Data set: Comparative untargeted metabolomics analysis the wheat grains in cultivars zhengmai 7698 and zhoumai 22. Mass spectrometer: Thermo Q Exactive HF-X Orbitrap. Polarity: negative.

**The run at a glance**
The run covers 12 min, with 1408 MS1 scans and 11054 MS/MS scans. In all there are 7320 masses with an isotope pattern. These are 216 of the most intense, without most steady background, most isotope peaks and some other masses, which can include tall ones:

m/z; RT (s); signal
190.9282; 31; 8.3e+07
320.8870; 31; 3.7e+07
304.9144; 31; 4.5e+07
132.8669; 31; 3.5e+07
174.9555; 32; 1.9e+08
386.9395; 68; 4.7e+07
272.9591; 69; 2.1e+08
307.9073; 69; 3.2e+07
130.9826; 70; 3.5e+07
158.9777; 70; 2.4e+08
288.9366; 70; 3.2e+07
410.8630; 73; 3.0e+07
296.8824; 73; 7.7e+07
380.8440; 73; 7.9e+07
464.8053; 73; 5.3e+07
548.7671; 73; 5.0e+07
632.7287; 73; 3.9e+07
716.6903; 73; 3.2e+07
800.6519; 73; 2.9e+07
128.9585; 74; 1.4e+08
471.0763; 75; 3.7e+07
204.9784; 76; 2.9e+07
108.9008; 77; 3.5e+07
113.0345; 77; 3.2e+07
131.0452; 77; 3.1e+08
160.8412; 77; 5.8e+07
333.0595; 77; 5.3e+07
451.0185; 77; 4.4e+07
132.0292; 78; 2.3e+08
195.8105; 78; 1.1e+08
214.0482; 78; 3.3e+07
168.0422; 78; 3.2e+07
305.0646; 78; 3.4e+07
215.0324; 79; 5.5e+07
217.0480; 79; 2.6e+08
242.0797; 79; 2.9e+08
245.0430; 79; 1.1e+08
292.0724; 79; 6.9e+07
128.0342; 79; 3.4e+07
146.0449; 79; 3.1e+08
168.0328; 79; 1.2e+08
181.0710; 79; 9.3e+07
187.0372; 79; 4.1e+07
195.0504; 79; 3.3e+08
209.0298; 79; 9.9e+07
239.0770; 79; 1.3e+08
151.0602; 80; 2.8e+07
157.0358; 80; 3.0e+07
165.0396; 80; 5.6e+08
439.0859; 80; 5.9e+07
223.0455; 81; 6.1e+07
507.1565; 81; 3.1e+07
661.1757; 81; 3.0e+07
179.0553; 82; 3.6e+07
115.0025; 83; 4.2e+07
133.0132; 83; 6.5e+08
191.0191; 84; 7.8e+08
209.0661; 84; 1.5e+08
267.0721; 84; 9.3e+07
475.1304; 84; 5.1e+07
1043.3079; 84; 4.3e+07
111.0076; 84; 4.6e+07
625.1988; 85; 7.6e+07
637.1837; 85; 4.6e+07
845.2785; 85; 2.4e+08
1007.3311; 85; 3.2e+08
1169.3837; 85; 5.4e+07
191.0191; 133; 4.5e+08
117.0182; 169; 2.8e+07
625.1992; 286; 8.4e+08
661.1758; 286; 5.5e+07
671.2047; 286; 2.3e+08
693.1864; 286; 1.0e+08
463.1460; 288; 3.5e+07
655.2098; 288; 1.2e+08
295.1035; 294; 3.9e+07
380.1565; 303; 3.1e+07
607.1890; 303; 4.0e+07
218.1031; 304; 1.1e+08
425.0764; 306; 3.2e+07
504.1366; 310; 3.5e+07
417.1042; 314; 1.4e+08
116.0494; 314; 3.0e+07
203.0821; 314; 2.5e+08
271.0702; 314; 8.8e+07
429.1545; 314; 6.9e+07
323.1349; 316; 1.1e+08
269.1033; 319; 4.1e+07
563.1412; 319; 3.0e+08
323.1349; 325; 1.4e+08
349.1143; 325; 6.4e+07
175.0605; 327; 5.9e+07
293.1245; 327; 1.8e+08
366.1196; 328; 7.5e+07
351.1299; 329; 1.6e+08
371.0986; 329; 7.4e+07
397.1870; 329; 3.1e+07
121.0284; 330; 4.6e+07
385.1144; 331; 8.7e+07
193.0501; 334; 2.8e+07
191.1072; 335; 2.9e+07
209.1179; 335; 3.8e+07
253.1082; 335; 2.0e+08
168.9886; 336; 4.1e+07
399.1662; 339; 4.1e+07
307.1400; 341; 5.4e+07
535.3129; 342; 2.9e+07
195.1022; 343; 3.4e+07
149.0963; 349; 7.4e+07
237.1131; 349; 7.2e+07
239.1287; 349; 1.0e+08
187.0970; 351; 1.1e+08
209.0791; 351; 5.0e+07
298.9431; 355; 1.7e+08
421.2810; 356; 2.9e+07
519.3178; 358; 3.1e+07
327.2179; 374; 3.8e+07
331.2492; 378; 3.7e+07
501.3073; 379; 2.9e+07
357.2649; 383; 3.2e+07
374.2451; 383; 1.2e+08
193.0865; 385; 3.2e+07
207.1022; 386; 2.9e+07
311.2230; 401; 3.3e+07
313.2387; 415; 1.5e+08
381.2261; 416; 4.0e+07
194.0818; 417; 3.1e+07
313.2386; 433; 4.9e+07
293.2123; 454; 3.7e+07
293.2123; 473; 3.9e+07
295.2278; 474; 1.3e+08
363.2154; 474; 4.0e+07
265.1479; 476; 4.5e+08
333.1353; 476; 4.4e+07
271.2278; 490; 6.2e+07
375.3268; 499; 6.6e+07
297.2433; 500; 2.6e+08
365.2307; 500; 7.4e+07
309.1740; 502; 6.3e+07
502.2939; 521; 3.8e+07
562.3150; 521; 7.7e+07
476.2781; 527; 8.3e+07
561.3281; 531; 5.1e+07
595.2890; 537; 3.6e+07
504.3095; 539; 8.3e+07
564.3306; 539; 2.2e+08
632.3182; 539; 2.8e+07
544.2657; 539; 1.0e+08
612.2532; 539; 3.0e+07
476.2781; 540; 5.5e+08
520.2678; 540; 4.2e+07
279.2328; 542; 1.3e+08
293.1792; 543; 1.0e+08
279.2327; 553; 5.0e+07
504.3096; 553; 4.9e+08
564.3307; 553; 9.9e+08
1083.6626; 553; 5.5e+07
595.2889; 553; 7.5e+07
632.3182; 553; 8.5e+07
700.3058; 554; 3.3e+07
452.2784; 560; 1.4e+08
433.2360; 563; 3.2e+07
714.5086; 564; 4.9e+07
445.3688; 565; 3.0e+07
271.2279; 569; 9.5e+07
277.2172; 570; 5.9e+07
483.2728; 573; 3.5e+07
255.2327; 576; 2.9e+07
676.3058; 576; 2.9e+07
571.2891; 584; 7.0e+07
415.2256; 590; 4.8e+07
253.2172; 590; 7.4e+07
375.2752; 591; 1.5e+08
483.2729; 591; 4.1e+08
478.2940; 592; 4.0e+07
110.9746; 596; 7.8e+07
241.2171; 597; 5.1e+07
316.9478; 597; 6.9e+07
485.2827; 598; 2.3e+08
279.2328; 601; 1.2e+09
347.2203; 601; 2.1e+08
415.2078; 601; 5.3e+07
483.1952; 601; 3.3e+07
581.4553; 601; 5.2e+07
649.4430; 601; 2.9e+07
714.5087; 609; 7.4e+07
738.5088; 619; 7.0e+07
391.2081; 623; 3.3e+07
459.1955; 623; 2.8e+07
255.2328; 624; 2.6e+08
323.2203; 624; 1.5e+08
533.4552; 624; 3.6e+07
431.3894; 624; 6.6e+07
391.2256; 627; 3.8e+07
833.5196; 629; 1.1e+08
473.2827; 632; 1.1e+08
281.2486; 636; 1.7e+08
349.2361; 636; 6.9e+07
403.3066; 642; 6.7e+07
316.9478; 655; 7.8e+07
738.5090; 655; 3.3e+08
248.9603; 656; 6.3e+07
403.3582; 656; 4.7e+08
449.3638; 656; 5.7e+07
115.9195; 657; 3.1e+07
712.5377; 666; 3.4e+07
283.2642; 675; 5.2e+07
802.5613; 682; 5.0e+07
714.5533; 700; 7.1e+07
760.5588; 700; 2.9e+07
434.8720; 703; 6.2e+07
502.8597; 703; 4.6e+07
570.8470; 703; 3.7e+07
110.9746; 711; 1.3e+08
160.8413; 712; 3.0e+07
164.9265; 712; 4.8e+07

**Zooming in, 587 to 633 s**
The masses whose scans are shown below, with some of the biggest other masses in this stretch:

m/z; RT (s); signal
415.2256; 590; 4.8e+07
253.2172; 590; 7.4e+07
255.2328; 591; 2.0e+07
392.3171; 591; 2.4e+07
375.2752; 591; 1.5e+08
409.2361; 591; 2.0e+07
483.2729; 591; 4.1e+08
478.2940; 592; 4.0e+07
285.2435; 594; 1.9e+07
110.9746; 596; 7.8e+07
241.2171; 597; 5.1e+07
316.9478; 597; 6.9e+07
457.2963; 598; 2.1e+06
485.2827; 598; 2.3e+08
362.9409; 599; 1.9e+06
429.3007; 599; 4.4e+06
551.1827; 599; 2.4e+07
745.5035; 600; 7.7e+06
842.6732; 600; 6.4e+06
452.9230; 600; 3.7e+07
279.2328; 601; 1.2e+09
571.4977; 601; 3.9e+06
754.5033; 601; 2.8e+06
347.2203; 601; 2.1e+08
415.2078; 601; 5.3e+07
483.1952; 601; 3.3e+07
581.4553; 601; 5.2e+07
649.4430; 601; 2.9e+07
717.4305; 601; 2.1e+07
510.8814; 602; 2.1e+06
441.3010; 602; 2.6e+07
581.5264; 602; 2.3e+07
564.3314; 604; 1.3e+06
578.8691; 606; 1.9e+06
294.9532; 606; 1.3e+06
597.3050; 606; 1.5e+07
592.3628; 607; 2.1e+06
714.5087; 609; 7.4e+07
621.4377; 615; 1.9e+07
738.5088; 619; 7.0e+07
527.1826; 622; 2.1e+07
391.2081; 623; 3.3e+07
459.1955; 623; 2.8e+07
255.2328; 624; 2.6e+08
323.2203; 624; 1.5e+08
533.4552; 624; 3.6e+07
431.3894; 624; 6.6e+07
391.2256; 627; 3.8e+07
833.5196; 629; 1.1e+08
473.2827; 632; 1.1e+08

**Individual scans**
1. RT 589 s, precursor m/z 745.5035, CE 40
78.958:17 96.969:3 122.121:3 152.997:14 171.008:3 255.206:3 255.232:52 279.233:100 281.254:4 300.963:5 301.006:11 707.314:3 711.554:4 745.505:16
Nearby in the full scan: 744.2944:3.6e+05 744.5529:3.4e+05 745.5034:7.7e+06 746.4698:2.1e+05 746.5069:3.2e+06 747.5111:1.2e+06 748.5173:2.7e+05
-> The ion is C40H74O10P-. This scan alone may not settle the call.

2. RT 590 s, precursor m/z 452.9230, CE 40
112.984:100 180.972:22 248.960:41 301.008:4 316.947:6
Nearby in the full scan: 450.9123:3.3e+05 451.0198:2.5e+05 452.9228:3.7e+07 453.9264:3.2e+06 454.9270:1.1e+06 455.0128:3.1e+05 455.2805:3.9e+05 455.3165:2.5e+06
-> Reads as inorganic or metal-containing ion. Confidence 0.80.

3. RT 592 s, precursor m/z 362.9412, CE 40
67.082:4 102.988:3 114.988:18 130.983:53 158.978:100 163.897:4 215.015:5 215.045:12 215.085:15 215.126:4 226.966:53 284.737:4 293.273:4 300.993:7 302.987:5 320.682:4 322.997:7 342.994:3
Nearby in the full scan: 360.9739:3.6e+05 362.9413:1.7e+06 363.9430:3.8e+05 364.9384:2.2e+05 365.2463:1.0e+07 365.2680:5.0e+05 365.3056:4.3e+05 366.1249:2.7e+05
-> Reads as inorganic or metal-containing ion. Confidence 0.80.

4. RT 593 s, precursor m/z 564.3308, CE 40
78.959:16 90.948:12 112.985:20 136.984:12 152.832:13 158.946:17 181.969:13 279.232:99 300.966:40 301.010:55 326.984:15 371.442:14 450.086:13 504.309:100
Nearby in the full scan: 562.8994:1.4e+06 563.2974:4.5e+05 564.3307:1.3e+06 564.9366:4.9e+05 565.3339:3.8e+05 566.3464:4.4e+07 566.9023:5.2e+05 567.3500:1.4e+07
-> [M+HCOO]- of LPC 18:2, C26H50NO7P (rule-based lipid annotation).
Peak formulas, by exact mass: m/z 78.959 O3P-

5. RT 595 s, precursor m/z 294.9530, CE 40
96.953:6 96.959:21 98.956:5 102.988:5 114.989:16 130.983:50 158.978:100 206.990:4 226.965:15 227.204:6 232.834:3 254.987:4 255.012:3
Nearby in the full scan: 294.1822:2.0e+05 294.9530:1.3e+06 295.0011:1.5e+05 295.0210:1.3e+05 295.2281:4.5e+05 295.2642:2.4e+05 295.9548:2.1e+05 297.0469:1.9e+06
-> Reads as inorganic or metal-containing ion. Confidence 0.80.

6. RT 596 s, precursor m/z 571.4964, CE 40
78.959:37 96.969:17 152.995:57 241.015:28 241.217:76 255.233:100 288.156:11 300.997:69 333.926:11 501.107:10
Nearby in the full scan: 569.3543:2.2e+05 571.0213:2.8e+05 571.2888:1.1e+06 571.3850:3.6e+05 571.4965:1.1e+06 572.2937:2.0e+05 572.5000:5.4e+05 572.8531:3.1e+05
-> Tentative composition C34H68ClN2O2-. Another ion of the same compound would help confirm this. The spectrum may be mixed.

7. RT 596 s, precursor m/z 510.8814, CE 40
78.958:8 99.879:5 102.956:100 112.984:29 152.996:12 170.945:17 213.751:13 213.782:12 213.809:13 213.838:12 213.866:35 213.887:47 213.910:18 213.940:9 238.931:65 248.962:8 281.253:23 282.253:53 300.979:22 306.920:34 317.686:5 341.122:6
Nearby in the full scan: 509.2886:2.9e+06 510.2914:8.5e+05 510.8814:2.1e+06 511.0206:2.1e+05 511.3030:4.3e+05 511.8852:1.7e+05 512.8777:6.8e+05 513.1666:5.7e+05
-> Reads as inorganic or metal-containing ion. Confidence 0.80.

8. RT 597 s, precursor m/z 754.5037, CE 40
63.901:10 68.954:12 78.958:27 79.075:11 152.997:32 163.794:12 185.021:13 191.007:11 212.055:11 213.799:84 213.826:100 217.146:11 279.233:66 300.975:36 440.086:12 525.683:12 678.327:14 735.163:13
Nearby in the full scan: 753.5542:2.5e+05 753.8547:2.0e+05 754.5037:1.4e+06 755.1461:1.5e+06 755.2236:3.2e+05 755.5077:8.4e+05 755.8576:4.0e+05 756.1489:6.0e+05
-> Tentative composition C41H73NO9P-. Some main peaks are unassigned, so the spectrum may be mixed. The spectrum may be mixed.

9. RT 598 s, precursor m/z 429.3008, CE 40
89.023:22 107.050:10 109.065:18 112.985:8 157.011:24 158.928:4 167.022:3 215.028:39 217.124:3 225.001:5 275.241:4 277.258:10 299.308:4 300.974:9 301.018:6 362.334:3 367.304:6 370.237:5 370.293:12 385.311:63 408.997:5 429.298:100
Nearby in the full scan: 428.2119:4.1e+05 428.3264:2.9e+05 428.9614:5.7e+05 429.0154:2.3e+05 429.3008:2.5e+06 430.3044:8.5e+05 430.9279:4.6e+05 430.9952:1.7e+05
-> Formula: undetermined. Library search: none.

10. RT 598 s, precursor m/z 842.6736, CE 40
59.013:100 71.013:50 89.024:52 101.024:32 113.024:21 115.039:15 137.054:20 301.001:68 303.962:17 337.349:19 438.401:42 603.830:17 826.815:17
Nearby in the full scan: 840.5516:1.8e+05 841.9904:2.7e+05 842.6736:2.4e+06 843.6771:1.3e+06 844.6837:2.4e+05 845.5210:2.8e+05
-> Tentative composition C48H92NO10-. This scan alone may not settle the call. Confidence 0.73.
Peak formulas, by exact mass: m/z 59.013 C2H3O2-; m/z 71.013 C3H3O2-; m/z 89.024 C3H5O3-; m/z 101.024 C4H5O3-; m/z 113.024 C5H5O3-; m/z 115.039 C5H7O3-

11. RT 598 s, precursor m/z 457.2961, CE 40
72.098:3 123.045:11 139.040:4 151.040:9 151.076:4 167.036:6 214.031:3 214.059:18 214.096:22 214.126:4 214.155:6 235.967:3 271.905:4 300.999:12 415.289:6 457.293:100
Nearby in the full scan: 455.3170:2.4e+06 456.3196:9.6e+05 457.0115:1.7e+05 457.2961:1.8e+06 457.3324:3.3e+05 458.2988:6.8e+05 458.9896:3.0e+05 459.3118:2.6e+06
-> Tentative composition C28H41O5-. This scan alone may not settle the call.

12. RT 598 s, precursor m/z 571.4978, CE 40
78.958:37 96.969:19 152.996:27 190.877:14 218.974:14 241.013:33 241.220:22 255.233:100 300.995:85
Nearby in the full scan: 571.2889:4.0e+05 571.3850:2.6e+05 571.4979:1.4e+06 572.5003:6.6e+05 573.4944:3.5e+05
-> Tentative composition C34H68ClN2O2-. Another ion of the same compound would help confirm this.

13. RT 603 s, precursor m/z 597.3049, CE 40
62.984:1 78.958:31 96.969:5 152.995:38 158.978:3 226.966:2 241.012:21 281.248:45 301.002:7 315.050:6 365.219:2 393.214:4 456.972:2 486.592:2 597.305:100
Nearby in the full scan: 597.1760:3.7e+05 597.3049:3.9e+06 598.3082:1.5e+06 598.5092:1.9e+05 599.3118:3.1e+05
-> [M-H]- of LPI 18:1, C27H51O12P (rule-based lipid annotation).
Peak formulas, by exact mass: m/z 78.958 O3P-; m/z 96.969 H2O4P-; m/z 152.995 C3H6O5P-; m/z 597.305 C27H50O12P- (precursor)

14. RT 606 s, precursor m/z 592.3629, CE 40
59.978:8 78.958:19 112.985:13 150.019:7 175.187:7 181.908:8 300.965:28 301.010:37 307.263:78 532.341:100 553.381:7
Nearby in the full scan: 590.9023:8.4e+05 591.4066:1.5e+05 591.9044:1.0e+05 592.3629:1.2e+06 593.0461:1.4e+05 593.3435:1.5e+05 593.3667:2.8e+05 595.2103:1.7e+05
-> lysophosphatidylcholine; LPC 20:2; C28H54NO7P; [M+HCOO]-.
Peak formulas, by exact mass: m/z 78.958 O3P-; m/z 150.019 C7H4NO3-

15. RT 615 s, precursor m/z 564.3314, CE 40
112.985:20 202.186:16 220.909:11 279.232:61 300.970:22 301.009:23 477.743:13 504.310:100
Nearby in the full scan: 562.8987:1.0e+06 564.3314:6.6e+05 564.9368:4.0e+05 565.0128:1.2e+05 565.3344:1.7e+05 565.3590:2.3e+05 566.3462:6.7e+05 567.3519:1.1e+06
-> The ion is C27H51NO9P-.

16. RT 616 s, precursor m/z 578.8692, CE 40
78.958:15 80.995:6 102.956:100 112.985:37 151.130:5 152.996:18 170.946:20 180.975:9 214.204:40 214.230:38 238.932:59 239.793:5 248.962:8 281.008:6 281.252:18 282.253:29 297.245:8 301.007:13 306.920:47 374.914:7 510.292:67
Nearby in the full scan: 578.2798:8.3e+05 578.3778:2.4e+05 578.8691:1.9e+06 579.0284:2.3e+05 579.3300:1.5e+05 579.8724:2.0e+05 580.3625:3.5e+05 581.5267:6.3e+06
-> Reads as inorganic or metal-containing ion. This scan alone may not settle the call. Confidence 0.78.

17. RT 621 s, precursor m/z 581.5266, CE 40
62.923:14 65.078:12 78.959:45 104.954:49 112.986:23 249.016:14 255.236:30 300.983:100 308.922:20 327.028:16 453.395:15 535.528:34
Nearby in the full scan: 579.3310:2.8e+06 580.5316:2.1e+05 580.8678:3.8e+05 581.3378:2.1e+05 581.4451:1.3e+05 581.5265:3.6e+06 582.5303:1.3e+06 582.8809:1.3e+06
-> Reads as inorganic or metal-containing ion. Confidence 0.65.

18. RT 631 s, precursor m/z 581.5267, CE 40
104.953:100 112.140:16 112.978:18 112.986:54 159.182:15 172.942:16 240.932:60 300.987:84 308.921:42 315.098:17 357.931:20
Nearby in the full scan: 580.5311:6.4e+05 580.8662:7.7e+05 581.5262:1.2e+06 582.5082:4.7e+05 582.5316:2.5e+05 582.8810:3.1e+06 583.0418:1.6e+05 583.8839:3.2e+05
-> Reads as inorganic or metal-containing ion. Confidence 0.80.

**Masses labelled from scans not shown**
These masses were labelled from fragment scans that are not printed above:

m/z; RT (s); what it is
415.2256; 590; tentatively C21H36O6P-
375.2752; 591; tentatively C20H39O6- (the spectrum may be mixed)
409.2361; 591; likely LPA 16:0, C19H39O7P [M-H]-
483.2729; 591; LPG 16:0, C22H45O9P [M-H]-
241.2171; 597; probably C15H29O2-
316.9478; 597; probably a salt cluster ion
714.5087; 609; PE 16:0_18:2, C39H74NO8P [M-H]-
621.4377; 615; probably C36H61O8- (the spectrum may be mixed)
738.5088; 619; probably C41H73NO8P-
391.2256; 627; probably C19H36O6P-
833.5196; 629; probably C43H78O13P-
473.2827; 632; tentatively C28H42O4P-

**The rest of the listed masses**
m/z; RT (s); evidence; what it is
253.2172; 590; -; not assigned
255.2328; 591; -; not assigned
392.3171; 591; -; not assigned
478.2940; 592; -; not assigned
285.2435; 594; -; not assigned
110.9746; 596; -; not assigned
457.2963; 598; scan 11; tentatively C28H41O5-
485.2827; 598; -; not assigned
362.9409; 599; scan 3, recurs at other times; probably an inorganic or metal-containing ion (perhaps background, or a peak's tail)
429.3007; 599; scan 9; not assigned
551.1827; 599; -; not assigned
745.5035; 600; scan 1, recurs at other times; probably C40H74O10P- (perhaps background, or a peak's tail)
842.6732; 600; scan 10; tentatively C48H92NO10-
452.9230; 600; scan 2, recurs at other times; probably an inorganic or metal-containing ion (perhaps background, or a peak's tail)
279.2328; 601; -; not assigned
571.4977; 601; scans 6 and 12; tentatively C34H68ClN2O2- (the spectrum may be mixed)
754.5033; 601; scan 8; tentatively C41H73NO9P- (the spectrum may be mixed)
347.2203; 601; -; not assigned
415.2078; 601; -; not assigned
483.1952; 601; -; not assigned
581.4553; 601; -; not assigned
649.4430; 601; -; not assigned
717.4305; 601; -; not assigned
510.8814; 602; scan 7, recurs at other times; probably an inorganic or metal-containing ion (perhaps background, or a peak's tail)
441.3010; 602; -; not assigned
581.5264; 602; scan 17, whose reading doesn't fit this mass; not assigned
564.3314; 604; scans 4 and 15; LPC 18:2, C26H50NO7P [M+HCOO]-
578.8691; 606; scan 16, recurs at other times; probably an inorganic or metal-containing ion (perhaps background, or a peak's tail)
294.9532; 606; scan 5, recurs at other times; probably an inorganic or metal-containing ion (perhaps background, or a peak's tail)
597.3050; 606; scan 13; LPI 18:1, C27H51O12P [M-H]-
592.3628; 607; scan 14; LPC 20:2, C28H54NO7P [M+HCOO]-
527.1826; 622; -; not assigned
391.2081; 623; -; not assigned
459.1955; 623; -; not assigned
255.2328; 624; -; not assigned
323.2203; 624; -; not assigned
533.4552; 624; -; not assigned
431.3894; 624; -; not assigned